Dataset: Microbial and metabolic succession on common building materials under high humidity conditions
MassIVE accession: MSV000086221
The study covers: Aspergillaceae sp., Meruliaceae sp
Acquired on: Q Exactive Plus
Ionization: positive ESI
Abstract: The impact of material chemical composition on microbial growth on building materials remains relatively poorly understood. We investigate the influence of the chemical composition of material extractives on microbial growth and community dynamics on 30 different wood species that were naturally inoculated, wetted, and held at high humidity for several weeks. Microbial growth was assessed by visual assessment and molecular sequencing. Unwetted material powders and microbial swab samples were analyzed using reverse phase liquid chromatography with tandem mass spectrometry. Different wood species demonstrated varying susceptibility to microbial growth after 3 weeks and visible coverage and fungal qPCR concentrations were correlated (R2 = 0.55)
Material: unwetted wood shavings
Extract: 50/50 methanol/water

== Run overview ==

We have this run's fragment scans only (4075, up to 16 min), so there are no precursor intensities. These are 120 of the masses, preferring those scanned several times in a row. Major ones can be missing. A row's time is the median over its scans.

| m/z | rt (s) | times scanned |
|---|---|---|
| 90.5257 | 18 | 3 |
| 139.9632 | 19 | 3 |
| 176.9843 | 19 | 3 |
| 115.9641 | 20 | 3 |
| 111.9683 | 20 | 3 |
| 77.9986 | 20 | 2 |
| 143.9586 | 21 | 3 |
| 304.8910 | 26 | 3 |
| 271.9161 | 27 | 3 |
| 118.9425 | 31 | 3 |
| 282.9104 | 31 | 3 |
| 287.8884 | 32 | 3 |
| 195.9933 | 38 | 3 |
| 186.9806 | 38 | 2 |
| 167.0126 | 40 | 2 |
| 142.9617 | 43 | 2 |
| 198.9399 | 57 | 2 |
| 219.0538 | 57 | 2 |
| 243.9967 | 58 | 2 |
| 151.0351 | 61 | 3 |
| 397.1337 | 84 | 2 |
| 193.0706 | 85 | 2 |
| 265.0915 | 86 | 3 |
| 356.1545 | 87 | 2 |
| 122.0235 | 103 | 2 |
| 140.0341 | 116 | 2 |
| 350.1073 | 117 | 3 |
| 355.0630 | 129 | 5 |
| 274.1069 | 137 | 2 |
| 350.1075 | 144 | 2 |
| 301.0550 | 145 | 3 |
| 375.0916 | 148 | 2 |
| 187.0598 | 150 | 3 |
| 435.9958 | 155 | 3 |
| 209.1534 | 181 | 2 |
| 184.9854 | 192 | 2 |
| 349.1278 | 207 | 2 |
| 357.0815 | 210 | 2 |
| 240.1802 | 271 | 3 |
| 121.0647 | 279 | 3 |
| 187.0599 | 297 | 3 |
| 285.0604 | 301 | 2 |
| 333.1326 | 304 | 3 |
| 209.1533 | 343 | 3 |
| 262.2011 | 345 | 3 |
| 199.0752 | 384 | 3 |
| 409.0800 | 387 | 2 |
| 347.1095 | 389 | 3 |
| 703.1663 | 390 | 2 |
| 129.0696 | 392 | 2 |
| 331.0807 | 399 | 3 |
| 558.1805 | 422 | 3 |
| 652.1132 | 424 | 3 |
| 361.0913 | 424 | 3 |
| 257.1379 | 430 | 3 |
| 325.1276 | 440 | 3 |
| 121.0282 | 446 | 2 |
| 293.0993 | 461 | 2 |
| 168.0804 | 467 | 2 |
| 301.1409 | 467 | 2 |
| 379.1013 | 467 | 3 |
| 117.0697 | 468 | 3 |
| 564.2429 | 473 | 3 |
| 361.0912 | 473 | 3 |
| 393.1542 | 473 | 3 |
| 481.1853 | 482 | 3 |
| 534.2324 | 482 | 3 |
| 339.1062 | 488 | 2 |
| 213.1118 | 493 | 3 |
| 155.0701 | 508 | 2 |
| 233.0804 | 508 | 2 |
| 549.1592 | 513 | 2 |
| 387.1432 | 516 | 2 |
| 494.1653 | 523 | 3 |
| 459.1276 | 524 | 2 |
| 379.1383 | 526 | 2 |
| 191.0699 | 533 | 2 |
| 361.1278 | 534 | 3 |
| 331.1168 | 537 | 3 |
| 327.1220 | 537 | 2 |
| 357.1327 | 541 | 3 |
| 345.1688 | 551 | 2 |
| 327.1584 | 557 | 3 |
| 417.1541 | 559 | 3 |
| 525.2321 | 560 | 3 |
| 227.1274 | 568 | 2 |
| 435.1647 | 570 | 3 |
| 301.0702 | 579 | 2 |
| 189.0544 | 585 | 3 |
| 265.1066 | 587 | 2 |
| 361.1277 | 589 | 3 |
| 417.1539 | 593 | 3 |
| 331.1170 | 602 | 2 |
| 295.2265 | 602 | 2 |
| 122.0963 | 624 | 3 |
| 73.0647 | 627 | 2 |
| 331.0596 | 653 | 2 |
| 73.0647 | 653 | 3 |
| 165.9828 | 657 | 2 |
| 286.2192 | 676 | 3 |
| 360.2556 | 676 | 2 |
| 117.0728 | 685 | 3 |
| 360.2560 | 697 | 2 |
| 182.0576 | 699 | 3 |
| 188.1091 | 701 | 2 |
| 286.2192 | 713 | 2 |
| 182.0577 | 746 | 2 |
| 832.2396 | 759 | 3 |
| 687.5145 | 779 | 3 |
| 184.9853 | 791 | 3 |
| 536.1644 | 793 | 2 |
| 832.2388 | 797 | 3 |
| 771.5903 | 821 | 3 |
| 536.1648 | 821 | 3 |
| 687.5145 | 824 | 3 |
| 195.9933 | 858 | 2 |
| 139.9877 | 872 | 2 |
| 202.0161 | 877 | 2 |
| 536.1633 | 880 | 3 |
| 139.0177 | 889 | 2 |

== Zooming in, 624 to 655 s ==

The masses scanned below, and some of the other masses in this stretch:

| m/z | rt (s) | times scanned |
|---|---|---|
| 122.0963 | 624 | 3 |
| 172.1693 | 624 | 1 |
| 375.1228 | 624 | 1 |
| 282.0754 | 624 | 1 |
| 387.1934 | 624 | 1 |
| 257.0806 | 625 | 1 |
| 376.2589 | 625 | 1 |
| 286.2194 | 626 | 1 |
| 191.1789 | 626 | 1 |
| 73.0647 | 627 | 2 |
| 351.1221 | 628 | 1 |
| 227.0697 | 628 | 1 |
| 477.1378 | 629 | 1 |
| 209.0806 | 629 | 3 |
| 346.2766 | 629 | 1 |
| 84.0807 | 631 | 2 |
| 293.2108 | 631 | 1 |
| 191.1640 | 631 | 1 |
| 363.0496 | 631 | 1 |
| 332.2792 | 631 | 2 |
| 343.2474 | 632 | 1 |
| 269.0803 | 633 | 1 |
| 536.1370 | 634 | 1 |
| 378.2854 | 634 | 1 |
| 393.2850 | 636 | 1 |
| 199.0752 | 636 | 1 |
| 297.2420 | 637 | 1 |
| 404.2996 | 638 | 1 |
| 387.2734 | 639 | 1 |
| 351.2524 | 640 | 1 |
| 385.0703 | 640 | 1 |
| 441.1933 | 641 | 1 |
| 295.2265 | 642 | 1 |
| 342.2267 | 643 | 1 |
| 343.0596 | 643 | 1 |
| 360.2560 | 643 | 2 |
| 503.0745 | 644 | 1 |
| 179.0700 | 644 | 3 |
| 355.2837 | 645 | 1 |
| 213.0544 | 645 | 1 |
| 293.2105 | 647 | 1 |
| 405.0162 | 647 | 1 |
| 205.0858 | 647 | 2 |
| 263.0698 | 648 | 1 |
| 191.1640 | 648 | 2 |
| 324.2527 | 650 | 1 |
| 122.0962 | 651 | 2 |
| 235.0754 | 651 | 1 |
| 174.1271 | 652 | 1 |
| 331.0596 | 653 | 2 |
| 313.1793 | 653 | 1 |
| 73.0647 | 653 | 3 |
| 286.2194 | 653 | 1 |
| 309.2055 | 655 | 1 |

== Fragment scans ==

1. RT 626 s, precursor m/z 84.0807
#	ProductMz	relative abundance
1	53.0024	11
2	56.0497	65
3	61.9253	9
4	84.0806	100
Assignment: C5H10N+; most likely C5H9N as [M+H]+. No structure assigned.
Assigned peaks: m/z 56.0497 C3H6N+; m/z 84.0806 C5H10N+ precursor

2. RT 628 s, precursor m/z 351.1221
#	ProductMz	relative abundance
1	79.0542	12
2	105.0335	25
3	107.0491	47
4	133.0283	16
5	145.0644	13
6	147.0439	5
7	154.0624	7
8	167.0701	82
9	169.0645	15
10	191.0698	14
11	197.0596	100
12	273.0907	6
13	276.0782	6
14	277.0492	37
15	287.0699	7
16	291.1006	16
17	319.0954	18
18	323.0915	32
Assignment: Ion formula C21H19O5+; adduct and structure open.
Assigned peaks: m/z 79.0542 C6H7+; m/z 105.0335 C7H5O+; m/z 107.0491 C7H7O+; m/z 133.0283 C8H5O2+; m/z 145.0644 C10H9O+; m/z 147.0439 C9H7O2+; m/z 167.0701 C9H11O3+; m/z 169.0645 C12H9O+; m/z 191.0698 C11H11O3+; m/z 197.0596 C13H9O2+; m/z 273.0907 C19H13O2+; m/z 277.0492 C17H9O4+; m/z 287.0699 C19H11O3+; m/z 291.1006 C19H15O3+; m/z 319.0954 C20H15O4+; m/z 323.0915 C19H15O5+

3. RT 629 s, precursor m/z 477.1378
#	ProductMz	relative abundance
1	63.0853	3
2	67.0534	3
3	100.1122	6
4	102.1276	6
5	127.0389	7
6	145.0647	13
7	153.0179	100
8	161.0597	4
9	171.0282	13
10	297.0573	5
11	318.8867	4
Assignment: [M+H]+ of C23H24O11; a weak lead is O=C(OCC1OC(OC2CCC(=O)c3ccccc32)C(O)C(O)C1O)c1cc(O)c(O)c(O)c1 or something close to it.
Structure candidates for C23H24O11 [M+H]+, most likely first: 27% O=C(OCC1OC(OC2CCC(=O)c3ccccc32)C(O)C(O)C1O)c1cc(O)c(O)c(O)c1; 73% not listed
Assigned peaks: m/z 127.0389 C6H7O3+; m/z 145.0647 C10H9O+; m/z 153.0179 C7H5O4+; m/z 171.0282 C7H7O5+

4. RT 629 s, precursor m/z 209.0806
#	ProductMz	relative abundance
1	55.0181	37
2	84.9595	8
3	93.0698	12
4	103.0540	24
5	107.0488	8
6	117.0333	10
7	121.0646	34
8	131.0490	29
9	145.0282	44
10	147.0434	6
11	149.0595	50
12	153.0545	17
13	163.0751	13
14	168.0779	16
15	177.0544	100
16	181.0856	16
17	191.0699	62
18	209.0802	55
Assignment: C11H12O4, seen as [M+H]+. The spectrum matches Sinapaldehyde, COc1cc(C=CC=O)cc(OC)c1O (MSI level 2). Compound class: Benzenoids > Phenols.
Assigned peaks: m/z 55.0181 C3H3O+; m/z 93.0698 C7H9+; m/z 103.0540 C8H7+; m/z 107.0488 C7H7O+; m/z 117.0333 C8H5O+; m/z 121.0646 C8H9O+; m/z 131.0490 C9H7O+; m/z 145.0282 C9H5O2+; m/z 147.0434 C9H7O2+ coumaroyl acylium; m/z 149.0595 C9H9O2+; m/z 153.0545 C8H9O3+ (*c1cc(OC)c(O)c(OC)c1); m/z 177.0544 C10H9O3+ feruloyl acylium; m/z 191.0699 C11H11O3+; m/z 209.0802 C11H13O4+ precursor

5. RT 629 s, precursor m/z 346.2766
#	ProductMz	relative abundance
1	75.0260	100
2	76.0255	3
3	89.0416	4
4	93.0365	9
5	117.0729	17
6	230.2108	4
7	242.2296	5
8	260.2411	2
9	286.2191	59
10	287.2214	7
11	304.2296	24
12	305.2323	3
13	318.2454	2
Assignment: Best formula C19H39NO2S as [M+H]+; not identified further.
Assigned peaks: m/z 75.0260 C3H7S+; m/z 89.0416 C4H9S+; m/z 93.0365 C3H9OS+; m/z 117.0729 C6H13S+; m/z 286.2191 C16H32NOS+; m/z 304.2296 C16H34NO2S+

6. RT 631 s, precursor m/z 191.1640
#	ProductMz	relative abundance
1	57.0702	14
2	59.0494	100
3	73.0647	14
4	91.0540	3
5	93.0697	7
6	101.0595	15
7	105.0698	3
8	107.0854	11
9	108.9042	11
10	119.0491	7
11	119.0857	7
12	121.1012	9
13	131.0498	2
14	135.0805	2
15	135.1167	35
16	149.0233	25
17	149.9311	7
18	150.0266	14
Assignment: C10H23O3+; most likely C10H22O3 as [M+H]+. No structure assigned. Class: Organooxygen compounds.
Structure candidates for C10H22O3 [M+H]+, most likely first: 17% 1-(1-butoxypropan-2-yloxy)propan-2-ol, CCCCOCC(C)OCC(C)O; 3% 3-(3-butoxypropoxy)propan-1-ol, CCCCOCCCOCCCO (in silico); 80% not listed
Assigned peaks: m/z 57.0702 C4H9+; m/z 59.0494 C3H7O+; m/z 73.0647 C4H9O+; m/z 93.0697 C7H9+; m/z 101.0595 C5H9O2+; m/z 107.0854 C8H11+; m/z 121.1012 C9H13+

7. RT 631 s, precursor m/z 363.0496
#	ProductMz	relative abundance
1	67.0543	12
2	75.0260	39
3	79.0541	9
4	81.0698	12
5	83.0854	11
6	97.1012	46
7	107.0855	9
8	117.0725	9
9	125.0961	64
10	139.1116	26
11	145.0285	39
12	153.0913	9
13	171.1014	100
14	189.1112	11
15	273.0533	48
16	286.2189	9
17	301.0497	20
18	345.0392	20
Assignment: Precursor loses H2O to 345.0392. Low-mass fragments fit 153.0913 C9H13O2+, 139.1116 C9H15O+, 125.0961 C8H13O+, 107.0855 C8H11+, 97.1012 C7H13+, 83.0854 C6H11+, 81.0698 C6H9+, 79.0541 C6H7+, 67.0543 C5H7+. Candidate ion formulas, none certain: C12H15N2O9S+ 0.08. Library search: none.

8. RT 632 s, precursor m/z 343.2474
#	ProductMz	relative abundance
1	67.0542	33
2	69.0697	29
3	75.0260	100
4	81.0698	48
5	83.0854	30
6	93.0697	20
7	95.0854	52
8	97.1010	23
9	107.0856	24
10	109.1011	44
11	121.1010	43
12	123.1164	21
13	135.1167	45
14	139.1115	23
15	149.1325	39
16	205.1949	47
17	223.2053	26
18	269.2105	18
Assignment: Tentative composition C19H35O5+.
Assigned peaks: m/z 67.0542 C5H7+; m/z 69.0697 C5H9+; m/z 81.0698 C6H9+; m/z 83.0854 C6H11+; m/z 93.0697 C7H9+; m/z 95.0854 C7H11+; m/z 97.1010 C7H13+; m/z 107.0856 C8H11+; m/z 109.1011 C8H13+; m/z 121.1010 C9H13+; m/z 123.1164 C9H15+; m/z 135.1167 C10H15+; m/z 139.1115 C9H15O+; m/z 149.1325 C11H17+; m/z 205.1949 C15H25+; m/z 223.2053 C15H27O+; m/z 269.2105 C16H29O3+

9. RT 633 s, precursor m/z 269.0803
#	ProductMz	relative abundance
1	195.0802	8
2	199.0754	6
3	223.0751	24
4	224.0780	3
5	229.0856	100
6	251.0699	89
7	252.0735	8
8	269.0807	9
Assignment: Ion formula C16H13O4+; adduct and structure open.
Assigned peaks: m/z 195.0802 C14H11O+; m/z 199.0754 C13H11O2+; m/z 223.0751 C15H11O2+; m/z 251.0699 C16H11O3+; m/z 269.0807 C16H13O4+ precursor

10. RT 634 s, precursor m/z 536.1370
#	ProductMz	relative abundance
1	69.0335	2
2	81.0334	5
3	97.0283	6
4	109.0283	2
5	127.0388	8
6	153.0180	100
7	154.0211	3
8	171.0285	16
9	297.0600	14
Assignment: Low-mass fragments fit 171.0285 C7H7O5+, 127.0388 C6H7O3+, 97.0283 C5H5O2+, 81.0334 C5H5O+. Candidate ion formulas, none certain: C28H26NO8S+ 0.29. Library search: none.

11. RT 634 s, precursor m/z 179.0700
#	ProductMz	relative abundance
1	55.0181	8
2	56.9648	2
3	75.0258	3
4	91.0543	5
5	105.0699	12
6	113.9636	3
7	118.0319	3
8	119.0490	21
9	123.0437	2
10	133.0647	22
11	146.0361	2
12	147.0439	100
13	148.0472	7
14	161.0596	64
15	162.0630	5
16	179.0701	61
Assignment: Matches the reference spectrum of Coniferyl aldehyde. Formula C10H10O3, ion [M+H]+, structure COc1cc(C=CC=O)ccc1O.
Assigned peaks: m/z 55.0181 C3H3O+; m/z 91.0543 C7H7+ benzyl/tropylium; m/z 105.0699 C8H9+; m/z 119.0490 C8H7O+; m/z 123.0437 C7H7O2+ (*c1ccc(O)c(OC)c1); m/z 133.0647 C9H9O+; m/z 147.0439 C9H7O2+ coumaroyl acylium; m/z 161.0596 C10H9O2+; m/z 179.0701 C10H11O3+ precursor

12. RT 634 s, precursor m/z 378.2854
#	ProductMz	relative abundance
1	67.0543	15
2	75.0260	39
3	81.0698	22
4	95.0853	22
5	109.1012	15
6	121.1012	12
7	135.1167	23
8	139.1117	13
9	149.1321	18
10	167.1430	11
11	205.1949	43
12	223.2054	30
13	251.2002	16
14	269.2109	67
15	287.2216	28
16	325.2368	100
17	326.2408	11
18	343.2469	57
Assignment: Tentative composition C19H40NO6+.
Assigned peaks: m/z 67.0543 C5H7+; m/z 81.0698 C6H9+; m/z 95.0853 C7H11+; m/z 109.1012 C8H13+; m/z 121.1012 C9H13+; m/z 135.1167 C10H15+; m/z 139.1117 C9H15O+; m/z 149.1321 C11H17+; m/z 167.1430 C11H19O+; m/z 205.1949 C15H25+; m/z 251.2002 C16H27O2+; m/z 269.2109 C16H29O3+; m/z 287.2216 C16H31O4+; m/z 325.2368 C19H33O4+; m/z 343.2469 C19H35O5+

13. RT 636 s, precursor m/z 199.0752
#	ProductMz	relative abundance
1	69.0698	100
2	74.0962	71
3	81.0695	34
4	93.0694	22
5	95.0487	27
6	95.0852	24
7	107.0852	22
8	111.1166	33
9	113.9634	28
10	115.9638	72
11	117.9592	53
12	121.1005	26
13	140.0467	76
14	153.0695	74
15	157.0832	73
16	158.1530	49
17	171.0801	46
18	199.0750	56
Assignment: C13H11O2+; most likely C13H10O2 as [M+H]+. No structure assigned. Some main peaks are unassigned, so the spectrum may be mixed.

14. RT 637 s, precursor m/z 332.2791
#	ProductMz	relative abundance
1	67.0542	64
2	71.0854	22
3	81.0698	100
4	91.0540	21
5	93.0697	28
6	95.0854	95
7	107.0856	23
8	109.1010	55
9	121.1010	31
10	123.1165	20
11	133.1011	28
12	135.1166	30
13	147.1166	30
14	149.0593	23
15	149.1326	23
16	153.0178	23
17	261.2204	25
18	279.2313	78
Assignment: C18H38NO4+; most likely C18H34O4 as [M+NH4]+. No structure assigned.
Assigned peaks: m/z 67.0542 C5H7+; m/z 71.0854 C5H11+; m/z 81.0698 C6H9+; m/z 91.0540 C7H7+; m/z 93.0697 C7H9+; m/z 95.0854 C7H11+; m/z 107.0856 C8H11+; m/z 109.1010 C8H13+; m/z 121.1010 C9H13+; m/z 123.1165 C9H15+; m/z 133.1011 C10H13+; m/z 135.1166 C10H15+; m/z 147.1166 C11H15+; m/z 149.1326 C11H17+; m/z 261.2204 C18H29O+; m/z 279.2313 C18H31O2+

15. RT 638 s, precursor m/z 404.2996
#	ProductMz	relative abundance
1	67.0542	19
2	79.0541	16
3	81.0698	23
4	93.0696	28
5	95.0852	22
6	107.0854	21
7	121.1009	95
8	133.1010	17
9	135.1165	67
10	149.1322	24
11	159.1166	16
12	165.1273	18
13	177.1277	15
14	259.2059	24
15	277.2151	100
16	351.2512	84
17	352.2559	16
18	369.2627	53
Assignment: C21H42NO6+; most likely C21H38O6 as [M+NH4]+. No structure assigned.
Assigned peaks: m/z 67.0542 C5H7+; m/z 79.0541 C6H7+; m/z 81.0698 C6H9+; m/z 93.0696 C7H9+; m/z 95.0852 C7H11+; m/z 107.0854 C8H11+; m/z 121.1009 C9H13+; m/z 133.1010 C10H13+; m/z 135.1165 C10H15+; m/z 149.1322 C11H17+; m/z 159.1166 C12H15+; m/z 165.1273 C11H17O+; m/z 177.1277 C12H17O+; m/z 259.2059 C18H27O+; m/z 277.2151 C18H29O2+; m/z 369.2627 C21H37O5+

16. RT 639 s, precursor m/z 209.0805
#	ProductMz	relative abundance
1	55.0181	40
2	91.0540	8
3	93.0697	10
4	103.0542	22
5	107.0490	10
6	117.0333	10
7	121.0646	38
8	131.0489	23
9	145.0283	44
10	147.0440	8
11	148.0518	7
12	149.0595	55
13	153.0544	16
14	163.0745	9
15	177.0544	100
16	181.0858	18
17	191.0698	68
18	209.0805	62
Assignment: [M+H]+, C11H12O4, COc1cc(C=CC=O)cc(OC)c1O, Sinapaldehyde [level 2]. Belongs to Benzenoids / Phenols.
Assigned peaks: m/z 55.0181 C3H3O+; m/z 91.0540 C7H7+ benzyl/tropylium; m/z 93.0697 C7H9+; m/z 103.0542 C8H7+; m/z 107.0490 C7H7O+; m/z 117.0333 C8H5O+; m/z 121.0646 C8H9O+; m/z 131.0489 C9H7O+; m/z 145.0283 C9H5O2+; m/z 147.0440 C9H7O2+ coumaroyl acylium; m/z 149.0595 C9H9O2+; m/z 153.0544 C8H9O3+ (*c1cc(OC)c(O)c(OC)c1); m/z 177.0544 C10H9O3+ feruloyl acylium; m/z 191.0698 C11H11O3+; m/z 209.0805 C11H13O4+ precursor

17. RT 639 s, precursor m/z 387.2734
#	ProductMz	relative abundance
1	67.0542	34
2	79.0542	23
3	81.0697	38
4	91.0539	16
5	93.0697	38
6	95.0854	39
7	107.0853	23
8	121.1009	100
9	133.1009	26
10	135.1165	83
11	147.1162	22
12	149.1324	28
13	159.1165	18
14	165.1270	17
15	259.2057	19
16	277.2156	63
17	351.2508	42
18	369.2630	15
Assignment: Comes out with scan 15, and the two masses fit one molecule, C21H38O6, as [M+NH4]+ there and [M+H]+ here. So this ion is probably C21H39O6+.
Assigned peaks: m/z 67.0542 C5H7+; m/z 79.0542 C6H7+; m/z 81.0697 C6H9+; m/z 91.0539 C7H7+; m/z 93.0697 C7H9+; m/z 95.0854 C7H11+; m/z 107.0853 C8H11+; m/z 121.1009 C9H13+; m/z 133.1009 C10H13+; m/z 135.1165 C10H15+; m/z 147.1162 C11H15+; m/z 149.1324 C11H17+; m/z 159.1165 C12H15+; m/z 165.1270 C11H17O+; m/z 259.2057 C18H27O+; m/z 277.2156 C18H29O2+; m/z 369.2630 C21H37O5+

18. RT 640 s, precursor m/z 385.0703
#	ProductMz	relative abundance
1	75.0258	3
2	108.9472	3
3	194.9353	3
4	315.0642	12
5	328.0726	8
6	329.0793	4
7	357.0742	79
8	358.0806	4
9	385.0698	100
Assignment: Precursor loses CO to 357.0742. Candidate ion formulas, none certain: C15H17N2O8S+ 0.09. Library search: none.

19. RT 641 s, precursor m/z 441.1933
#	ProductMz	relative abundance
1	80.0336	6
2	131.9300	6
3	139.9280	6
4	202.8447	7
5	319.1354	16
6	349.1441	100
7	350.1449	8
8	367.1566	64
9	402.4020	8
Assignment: Formula: undetermined. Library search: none.

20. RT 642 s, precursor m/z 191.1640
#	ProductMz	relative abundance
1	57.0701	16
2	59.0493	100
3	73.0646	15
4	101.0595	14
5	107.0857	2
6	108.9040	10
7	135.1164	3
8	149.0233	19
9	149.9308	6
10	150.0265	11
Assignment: C10H23O3+; most likely C10H22O3 as [M+H]+. No structure assigned.
Structure candidates for C10H22O3 [M+H]+, most likely first: 17% 1-(1-butoxypropan-2-yloxy)propan-2-ol, CCCCOCC(C)OCC(C)O; 3% 3-(3-butoxypropoxy)propan-1-ol, CCCCOCCCOCCCO (in silico); 80% not listed
Assigned peaks: m/z 57.0701 C4H9+; m/z 59.0493 C3H7O+; m/z 73.0646 C4H9O+; m/z 101.0595 C5H9O2+

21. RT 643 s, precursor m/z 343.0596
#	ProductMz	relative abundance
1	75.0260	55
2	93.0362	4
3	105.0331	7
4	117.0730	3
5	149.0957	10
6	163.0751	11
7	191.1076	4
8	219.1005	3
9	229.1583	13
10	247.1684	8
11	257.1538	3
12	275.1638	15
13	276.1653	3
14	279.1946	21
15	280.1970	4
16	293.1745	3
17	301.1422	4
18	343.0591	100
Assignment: Low-mass fragments fit 149.0957 C10H13O+, 105.0331 C7H5O+. Formula: undetermined. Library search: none.

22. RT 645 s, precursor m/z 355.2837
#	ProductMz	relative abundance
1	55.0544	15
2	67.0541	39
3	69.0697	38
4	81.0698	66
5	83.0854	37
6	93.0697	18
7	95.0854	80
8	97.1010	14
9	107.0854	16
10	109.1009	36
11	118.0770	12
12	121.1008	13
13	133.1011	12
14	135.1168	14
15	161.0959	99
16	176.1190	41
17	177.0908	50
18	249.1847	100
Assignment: C21H39O4+; most likely C21H38O4 as [M+H]+. No structure assigned.
Assigned peaks: m/z 55.0544 C4H7+; m/z 67.0541 C5H7+; m/z 69.0697 C5H9+; m/z 81.0698 C6H9+; m/z 83.0854 C6H11+; m/z 93.0697 C7H9+; m/z 95.0854 C7H11+; m/z 97.1010 C7H13+; m/z 107.0854 C8H11+; m/z 109.1009 C8H13+; m/z 118.0770 C9H10+•; m/z 121.1008 C9H13+; m/z 133.1011 C10H13+; m/z 135.1168 C10H15+; m/z 161.0959 C11H13O+; m/z 176.1190 C12H16O+•; m/z 177.0908 C11H13O2+

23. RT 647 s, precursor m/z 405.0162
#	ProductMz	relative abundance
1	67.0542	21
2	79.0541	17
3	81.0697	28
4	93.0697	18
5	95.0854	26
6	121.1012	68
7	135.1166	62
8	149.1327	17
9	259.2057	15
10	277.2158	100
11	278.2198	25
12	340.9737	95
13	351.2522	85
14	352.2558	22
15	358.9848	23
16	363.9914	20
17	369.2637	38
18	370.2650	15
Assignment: Low-mass fragments fit 149.1327 C11H17+, 135.1166 C10H15+, 121.1012 C9H13+, 95.0854 C7H11+, 93.0697 C7H9+, 81.0697 C6H9+, 79.0541 C6H7+, 67.0542 C5H7+. Formula: undetermined. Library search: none.

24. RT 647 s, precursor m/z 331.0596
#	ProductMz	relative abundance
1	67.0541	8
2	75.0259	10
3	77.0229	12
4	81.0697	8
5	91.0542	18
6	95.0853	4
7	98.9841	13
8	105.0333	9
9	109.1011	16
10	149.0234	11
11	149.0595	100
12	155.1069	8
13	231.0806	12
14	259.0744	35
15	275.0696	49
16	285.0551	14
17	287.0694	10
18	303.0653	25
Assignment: C20H11O5+; most likely C20H10O5 as [M+H]+. No structure assigned.

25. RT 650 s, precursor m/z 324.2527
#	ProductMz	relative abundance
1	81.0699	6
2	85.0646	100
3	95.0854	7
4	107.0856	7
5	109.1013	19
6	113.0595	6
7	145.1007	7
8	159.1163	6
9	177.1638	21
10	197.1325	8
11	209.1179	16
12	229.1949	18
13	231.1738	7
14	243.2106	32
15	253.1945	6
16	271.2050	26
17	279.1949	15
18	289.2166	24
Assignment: Precursor loses H2O + NH3 to 289.2166, C2H7N to 279.1949. Candidate ion formulas, none certain: C19H34NO3+ 0.90. If C19H34NO3+: assigned product ions: 289.2166 C19H29O2+, 279.1949 C17H27O3+, 271.2050 C19H27O+, 253.1945 C19H25+, 243.2106 C18H27+, 231.1738 C16H23O+, 229.1949 C17H25+, 209.1179 C12H17O3+, 177.1638 C13H21+, 159.1163 C12H15+, 145.1007 C11H13+, 113.0595 C6H9O2+, 109.1013 C8H13+, 107.0856 C8H11+, 95.0854 C7H11+, 85.0646 C5H9O+, 81.0699 C6H9+. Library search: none.

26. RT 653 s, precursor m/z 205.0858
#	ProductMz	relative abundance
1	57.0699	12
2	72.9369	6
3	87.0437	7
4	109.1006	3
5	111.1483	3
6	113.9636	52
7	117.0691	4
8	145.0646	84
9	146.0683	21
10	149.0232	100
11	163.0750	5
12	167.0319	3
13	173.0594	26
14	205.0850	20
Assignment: Ion formula C12H13O3+; adduct and structure open.
Assigned peaks: m/z 57.0699 C4H9+; m/z 87.0437 C4H7O2+; m/z 145.0646 C10H9O+; m/z 149.0232 C8H5O3+; m/z 163.0750 C10H11O2+; m/z 173.0594 C11H9O2+; m/z 205.0850 C12H13O3+ precursor

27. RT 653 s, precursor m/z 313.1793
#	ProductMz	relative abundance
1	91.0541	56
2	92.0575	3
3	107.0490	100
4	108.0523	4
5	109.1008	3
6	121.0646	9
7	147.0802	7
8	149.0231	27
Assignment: Tentative composition C20H25O3+.
Assigned peaks: m/z 91.0541 C7H7+; m/z 107.0490 C7H7O+; m/z 121.0646 C8H9O+; m/z 147.0802 C10H11O+; m/z 149.0231 C8H5O3+

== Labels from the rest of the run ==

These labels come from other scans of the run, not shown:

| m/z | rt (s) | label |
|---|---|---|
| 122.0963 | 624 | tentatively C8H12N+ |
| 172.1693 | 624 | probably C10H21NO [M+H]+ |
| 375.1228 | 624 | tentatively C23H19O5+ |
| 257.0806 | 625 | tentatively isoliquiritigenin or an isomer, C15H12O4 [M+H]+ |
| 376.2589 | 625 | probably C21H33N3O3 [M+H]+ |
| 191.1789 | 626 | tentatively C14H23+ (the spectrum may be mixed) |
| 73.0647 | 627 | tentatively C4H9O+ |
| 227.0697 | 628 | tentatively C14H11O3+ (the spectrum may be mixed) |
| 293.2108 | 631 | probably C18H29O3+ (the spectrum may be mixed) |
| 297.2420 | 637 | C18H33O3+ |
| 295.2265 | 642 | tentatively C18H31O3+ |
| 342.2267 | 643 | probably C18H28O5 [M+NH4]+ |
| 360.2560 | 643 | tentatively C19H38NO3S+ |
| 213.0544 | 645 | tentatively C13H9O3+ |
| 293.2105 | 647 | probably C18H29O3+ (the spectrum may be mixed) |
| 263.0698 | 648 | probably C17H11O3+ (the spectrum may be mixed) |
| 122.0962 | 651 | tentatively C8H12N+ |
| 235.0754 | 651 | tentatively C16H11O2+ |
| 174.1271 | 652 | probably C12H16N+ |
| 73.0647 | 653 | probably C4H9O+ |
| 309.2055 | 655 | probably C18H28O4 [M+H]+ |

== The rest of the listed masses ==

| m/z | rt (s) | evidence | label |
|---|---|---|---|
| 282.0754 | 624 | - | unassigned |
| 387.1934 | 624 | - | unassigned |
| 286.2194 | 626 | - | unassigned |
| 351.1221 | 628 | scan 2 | C21H19O5+ |
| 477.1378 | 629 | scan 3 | tentatively O=C(OCC1OC(OC2CCC(=O)c3ccccc32)C(O)C(O)C1O)c1cc(O)c(O)c(O)c1 or an isomer, C23H24O11 [M+H]+ |
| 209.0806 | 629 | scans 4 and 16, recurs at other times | putatively Sinapaldehyde, C11H12O4 [M+H]+ (perhaps background, or a peak's tail) |
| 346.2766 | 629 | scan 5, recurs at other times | probably C19H39NO2S [M+H]+ (perhaps background, or a peak's tail) |
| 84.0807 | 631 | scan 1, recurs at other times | probably C5H9N [M+H]+ (perhaps background, or a peak's tail) |
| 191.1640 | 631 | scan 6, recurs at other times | probably C10H22O3 [M+H]+ (perhaps background, or a peak's tail) |
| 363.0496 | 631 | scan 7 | unassigned |
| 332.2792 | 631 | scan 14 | probably C18H34O4 [M+NH4]+ |
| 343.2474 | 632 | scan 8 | tentatively C19H35O5+ |
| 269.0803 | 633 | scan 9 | C16H13O4+ |
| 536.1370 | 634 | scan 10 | unassigned |
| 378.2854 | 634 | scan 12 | tentatively C19H40NO6+ |
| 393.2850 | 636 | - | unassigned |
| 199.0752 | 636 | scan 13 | probably C13H10O2 [M+H]+ (the spectrum may be mixed) |
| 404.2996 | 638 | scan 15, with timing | probably [M+NH4]+ of the molecule that gives 387.2734 (C21H38O6) |
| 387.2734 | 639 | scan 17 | probably C21H38O6 [M+H]+ |
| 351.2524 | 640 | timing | probably [M+H-2H2O]+ of the molecule that gives 387.2734 (C21H38O6) |
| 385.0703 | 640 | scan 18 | unassigned |
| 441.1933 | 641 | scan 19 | unassigned |
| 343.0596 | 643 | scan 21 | unassigned |
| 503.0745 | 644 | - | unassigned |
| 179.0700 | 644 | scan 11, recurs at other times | putatively Coniferyl aldehyde, C10H10O3 [M+H]+ (perhaps background, or a peak's tail) |
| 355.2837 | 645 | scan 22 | probably C21H38O4 [M+H]+ |
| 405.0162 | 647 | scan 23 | unassigned |
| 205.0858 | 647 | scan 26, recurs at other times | C12H13O3+ (perhaps background, or a peak's tail) |
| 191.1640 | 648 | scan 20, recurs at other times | probably C10H22O3 [M+H]+ (perhaps background, or a peak's tail) |
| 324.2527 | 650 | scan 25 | unassigned |
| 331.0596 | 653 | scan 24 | probably C20H10O5 [M+H]+ |
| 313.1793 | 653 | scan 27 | tentatively C20H25O3+ |
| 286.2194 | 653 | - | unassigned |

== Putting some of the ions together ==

- At 639 s, 3 masses probably come from one molecule, C21H38O6: 387.2734 [M+H]+, 404.2996 [M+NH4]+ and 351.2524 [M+H-2H2O]+.